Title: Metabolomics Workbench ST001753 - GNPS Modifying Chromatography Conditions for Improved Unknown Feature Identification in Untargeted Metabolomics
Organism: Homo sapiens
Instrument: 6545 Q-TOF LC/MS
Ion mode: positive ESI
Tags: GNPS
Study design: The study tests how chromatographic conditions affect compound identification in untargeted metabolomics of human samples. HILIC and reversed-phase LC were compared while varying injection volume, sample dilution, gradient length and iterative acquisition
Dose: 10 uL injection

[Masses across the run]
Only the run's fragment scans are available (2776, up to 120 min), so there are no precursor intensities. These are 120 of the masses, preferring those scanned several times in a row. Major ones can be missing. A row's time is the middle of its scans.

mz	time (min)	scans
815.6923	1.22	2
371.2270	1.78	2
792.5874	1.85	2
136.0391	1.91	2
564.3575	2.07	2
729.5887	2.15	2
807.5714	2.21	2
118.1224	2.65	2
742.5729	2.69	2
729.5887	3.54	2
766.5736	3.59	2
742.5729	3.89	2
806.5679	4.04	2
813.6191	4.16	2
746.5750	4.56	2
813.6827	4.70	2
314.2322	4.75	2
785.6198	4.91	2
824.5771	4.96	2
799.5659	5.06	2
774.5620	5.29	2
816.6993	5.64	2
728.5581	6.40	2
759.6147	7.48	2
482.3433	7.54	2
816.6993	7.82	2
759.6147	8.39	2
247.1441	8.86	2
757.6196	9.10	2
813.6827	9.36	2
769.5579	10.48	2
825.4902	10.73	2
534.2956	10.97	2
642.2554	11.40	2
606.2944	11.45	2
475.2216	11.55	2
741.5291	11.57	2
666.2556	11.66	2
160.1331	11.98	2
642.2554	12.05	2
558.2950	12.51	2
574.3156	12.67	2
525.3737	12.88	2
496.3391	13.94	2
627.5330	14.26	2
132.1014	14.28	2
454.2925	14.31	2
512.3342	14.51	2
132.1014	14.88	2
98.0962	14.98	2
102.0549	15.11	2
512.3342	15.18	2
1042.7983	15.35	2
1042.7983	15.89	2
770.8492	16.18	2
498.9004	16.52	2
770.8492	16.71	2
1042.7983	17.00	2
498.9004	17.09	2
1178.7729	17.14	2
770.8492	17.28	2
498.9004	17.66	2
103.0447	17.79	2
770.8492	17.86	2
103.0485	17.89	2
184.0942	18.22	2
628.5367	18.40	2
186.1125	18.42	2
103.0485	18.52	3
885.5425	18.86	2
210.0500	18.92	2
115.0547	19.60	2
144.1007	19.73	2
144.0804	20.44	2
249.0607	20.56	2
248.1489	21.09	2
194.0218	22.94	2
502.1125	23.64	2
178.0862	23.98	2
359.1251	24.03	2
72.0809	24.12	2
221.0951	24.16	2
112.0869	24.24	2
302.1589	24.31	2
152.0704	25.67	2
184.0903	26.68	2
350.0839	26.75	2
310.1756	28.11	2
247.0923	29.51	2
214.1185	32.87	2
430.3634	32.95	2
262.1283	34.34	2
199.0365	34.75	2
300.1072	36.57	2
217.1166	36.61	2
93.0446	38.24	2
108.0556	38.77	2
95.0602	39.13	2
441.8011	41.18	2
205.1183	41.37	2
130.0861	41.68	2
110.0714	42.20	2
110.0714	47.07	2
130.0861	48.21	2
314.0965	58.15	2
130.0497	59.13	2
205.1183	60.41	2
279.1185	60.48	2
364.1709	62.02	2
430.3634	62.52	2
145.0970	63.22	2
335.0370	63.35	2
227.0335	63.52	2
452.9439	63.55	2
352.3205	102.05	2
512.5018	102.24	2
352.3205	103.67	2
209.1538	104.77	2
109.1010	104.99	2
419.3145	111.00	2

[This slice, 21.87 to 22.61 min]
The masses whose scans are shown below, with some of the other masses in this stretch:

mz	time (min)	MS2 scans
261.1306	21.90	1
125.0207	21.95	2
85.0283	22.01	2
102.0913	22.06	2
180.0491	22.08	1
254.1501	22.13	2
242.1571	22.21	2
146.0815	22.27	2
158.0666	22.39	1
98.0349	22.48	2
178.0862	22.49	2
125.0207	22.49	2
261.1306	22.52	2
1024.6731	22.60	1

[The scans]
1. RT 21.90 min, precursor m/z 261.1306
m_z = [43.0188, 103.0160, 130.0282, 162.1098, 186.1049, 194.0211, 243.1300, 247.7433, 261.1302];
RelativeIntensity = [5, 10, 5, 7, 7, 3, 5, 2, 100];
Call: Best ion formula, uncertain: C10H22NaO6+. This ion alone may not settle the call.

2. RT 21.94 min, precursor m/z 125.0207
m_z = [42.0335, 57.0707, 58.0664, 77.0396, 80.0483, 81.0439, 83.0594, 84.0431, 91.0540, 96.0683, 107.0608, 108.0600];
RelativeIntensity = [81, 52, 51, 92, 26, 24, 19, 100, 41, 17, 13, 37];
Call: Best ion formula, uncertain: C4H6NaO3+. A better scan would help confirm this. Much of the strong signal is not assigned to this ion.

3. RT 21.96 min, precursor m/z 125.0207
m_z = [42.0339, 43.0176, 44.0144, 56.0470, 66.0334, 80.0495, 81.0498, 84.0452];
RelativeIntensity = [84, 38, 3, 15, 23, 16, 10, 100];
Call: Best ion formula, uncertain: C4H6NaO3+. Much of the strong signal is not assigned to this ion.

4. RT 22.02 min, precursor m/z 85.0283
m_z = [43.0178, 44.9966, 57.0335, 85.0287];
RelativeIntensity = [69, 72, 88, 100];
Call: The ion is C4H5O2+. A better scan would help confirm this. (p = 0.96).
Peak formulas, by exact mass: m/z 43.0178 C2H3O+ (C2H2O lost); m/z 44.9966 CHO2+ (C3H4 lost); m/z 57.0335 C3H5O+ (CO lost); m/z 85.0287 precursor

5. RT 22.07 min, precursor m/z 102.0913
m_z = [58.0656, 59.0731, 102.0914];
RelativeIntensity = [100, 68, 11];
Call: [M]+ of C5H12NO; probably Glycine betaine aldehyde, C[N+](C)(C)CC=O or a near isomer. (p = 0.84).
Chance of each structure for C5H12NO [M]+: Glycine betaine aldehyde, C[N+](C)(C)CC=O: 47%; other: 53%
Peak formulas, by exact mass: m/z 58.0656 C3H8N+ (C2H4O lost); m/z 102.0914 precursor

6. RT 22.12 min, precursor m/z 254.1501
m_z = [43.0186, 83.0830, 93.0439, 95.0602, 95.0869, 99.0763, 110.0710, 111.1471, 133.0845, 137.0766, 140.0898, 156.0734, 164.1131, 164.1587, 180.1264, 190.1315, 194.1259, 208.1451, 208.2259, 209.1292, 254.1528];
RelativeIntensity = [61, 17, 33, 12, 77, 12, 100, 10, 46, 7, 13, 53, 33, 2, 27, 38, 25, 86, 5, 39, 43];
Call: Likely formula C12H19N3O3 ([M+H]+, ion C12H20N3O3+). (p = 0.70).
Chance of each structure for C12H19N3O3 [M+H]+: CC(C)CCC(=O)NC(Cc1cnc[nH]1)C(=O)O (in silico): 9%; 2-(hexanoylamino)-3-(1H-imidazol-5-yl)propanoic acid, CCCCCC(=O)NC(Cc1cnc[nH]1)C(=O)O: 6%; CC(C)C(C)C(=O)NC(Cc1cnc[nH]1)C(=O)O: 4%; 2-(2-ethylbutanoylamino)-3-(1H-imidazol-5-yl)propanoic acid, CCC(CC)C(=O)NC(Cc1cnc[nH]1)C(=O)O: 3%; CCC(C)CC(=O)NC(Cc1cnc[nH]1)C(=O)O (in silico): 3%; other: 75%
Peak formulas, by exact mass: m/z 43.0186 C2H3O+; m/z 93.0439 C5H5N2+; m/z 95.0602 C5H7N2+; m/z 110.0710 C5H8N3+; m/z 180.1264 C10H16N2O+•; m/z 208.1451 C11H18N3O+ (CH2O2 lost)

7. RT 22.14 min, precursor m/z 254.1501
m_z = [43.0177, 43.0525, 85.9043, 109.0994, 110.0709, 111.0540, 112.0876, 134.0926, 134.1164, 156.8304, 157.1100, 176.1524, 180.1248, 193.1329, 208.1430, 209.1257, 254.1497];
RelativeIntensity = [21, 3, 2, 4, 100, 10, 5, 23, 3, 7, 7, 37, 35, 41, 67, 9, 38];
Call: [M+H]+ of C12H19N3O3; probably 2-(hexanoylamino)-3-(1H-imidazol-5-yl)propanoic acid, CCCCCC(=O)NC(Cc1cnc[nH]1)C(=O)O or a near isomer. (p = 0.72).
Peak formulas, by exact mass: m/z 43.0177 C2H3O+; m/z 110.0709 C5H8N3+; m/z 112.0876 C5H10N3+; m/z 134.0926 C4H12N3O2+; m/z 180.1248 C10H16N2O+•; m/z 193.1329 C11H17N2O+ (CH3NO2 lost); m/z 254.1497 precursor

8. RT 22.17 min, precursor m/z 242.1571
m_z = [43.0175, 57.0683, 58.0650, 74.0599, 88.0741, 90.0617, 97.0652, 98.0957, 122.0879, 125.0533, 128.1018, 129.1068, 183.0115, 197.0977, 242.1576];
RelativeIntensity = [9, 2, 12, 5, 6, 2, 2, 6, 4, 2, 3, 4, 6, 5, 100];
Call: Low-mass fragments fit 98.0957 C6H12N+, 97.0652 C6H9O+, 74.0599 C3H8NO+, 58.0650 C3H8N+, 43.0175 C2H3O+.

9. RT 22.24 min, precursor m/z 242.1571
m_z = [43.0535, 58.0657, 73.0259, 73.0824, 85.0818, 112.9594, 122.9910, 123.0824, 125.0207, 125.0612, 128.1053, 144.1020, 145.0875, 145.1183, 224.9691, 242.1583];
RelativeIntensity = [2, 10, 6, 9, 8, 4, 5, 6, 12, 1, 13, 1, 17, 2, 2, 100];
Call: Low-mass fragments fit 58.0657 C3H8N+.

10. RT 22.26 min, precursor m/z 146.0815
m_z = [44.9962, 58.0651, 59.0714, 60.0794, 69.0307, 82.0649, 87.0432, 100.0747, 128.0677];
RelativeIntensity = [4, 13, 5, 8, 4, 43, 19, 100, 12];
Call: Best ion formula, uncertain: C6H12NO3+. A better scan would help confirm this. (p = 0.61).
Chance of each structure for C6H11NO3 [M+H]+: CN1CC(O)CC1C(=O)O: 13%; O=C(O)C1CCC(O)CN1: 7%; other: 80%
Peak formulas, by exact mass: m/z 58.0651 C3H8N+ (C3H4O3 lost); m/z 82.0649 C5H8N+ (CH2O2 + H2O lost); m/z 87.0432 C4H7O2+ (C2H5NO lost); m/z 100.0747 C5H10NO+ (CH2O2 lost)

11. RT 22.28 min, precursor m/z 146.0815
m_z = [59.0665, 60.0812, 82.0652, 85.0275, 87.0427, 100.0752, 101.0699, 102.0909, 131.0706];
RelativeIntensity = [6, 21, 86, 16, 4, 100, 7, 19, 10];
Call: Likely formula C6H11NO3 ([M+H]+, ion C6H12NO3+). (p = 0.95).
Chance of each structure for C6H11NO3 [M+H]+: CN1CC(O)CC1C(=O)O: 23%; O=C(O)C1CCC(O)CN1: 9%; other: 68%
Peak formulas, by exact mass: m/z 60.0812 C3H10N+ (C3H2O3 lost); m/z 82.0652 C5H8N+ (CH2O2 + H2O lost); m/z 85.0275 C4H5O2+ (C2H7NO lost); m/z 100.0752 C5H10NO+ (CH2O2 lost); m/z 102.0909 C5H12NO+ (CO2 lost)

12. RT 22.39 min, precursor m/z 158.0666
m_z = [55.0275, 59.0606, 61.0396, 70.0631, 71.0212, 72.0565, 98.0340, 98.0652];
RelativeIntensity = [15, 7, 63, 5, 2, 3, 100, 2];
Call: Best ion formula, uncertain: C4H8N5O2+. This spectrum alone may not be enough to confirm it. (p = 0.75).
Peak formulas, by exact mass: m/z 59.0606 C2H7N2+ (C2HN3O2 lost); m/z 98.0340 C3H4N3O+ (CH4N2O lost)

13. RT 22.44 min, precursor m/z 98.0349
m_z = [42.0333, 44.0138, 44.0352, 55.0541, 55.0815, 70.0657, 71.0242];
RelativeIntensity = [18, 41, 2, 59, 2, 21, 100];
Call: Best ion formula, uncertain: C3H4N3O+. (p = 0.74).
Peak formulas, by exact mass: m/z 42.0333 C2H4N+ (CN2O lost); m/z 44.0138 CH2NO+ (C2H2N2 lost); m/z 71.0242 C2H3N2O+ (HCN lost)

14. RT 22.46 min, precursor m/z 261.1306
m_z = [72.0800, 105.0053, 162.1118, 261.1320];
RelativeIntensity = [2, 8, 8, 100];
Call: Best ion formula, uncertain: C10H22NaO6+. This ion alone may not settle the call.

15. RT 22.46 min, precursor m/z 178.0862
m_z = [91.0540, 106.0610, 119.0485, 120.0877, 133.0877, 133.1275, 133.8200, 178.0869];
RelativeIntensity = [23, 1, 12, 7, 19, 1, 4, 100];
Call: Likely formula C10H11NO2 ([M+H]+, ion C10H12NO2+). (p = 0.96).
Chance of each structure for C10H13NO3 [M+H-H2O]+: N-Acetyldopamine, CC(=O)NCCc1ccc(O)c(O)c1: 18%; other: 82%
Peak formulas, by exact mass: m/z 91.0540 C7H7+ (C3H5NO2 lost); m/z 119.0485 C8H7O+ (C2H5NO lost); m/z 178.0869 precursor

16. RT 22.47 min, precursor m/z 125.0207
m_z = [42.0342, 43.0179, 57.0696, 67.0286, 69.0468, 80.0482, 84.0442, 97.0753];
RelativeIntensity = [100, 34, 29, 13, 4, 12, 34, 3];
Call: Best ion formula, uncertain: C4H6NaO3+. Much of the strong signal is not assigned to this ion.

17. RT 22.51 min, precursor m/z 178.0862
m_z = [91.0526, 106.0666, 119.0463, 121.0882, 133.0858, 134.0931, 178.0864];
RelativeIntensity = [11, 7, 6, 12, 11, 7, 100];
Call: Likely formula C10H11NO2 ([M+H]+, ion C10H12NO2+).

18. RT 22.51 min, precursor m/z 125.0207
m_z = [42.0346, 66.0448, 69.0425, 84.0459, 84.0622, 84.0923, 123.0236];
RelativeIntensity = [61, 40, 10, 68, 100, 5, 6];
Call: Best ion formula, uncertain: C4H6NaO3+. A better scan would help confirm this. Much of the strong signal is not assigned to this ion.

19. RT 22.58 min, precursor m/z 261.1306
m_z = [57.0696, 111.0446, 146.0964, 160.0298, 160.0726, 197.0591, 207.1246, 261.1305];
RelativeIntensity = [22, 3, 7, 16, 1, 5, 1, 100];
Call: The ion is C10H22NaO6+. This ion alone may not settle the call.

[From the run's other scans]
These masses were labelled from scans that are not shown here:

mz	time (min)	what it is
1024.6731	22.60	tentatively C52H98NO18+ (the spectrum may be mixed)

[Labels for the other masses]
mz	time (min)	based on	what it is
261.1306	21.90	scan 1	tentatively C10H22NaO6+
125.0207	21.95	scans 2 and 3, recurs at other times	tentatively C4H6NaO3+ (the spectrum may be mixed) (perhaps background, or a peak's tail)
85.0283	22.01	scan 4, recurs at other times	probably C4H5O2+ (perhaps background, or a peak's tail)
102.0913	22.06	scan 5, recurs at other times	likely Glycine betaine aldehyde or an isomer, C5H12NO [M]+ (perhaps background, or a peak's tail)
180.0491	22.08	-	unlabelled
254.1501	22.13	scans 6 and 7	likely 2-(hexanoylamino)-3-(1H-imidazol-5-yl)propanoic acid or an isomer, C12H19N3O3 [M+H]+
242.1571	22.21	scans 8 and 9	unlabelled
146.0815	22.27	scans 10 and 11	probably C6H11NO3 [M+H]+
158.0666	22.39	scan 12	tentatively C4H8N5O2+
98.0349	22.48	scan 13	tentatively C3H4N3O+
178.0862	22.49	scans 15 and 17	probably C10H11NO2 [M+H]+
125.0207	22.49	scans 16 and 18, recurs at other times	tentatively C4H6NaO3+ (the spectrum may be mixed) (perhaps background, or a peak's tail)
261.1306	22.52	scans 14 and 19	tentatively C10H22NaO6+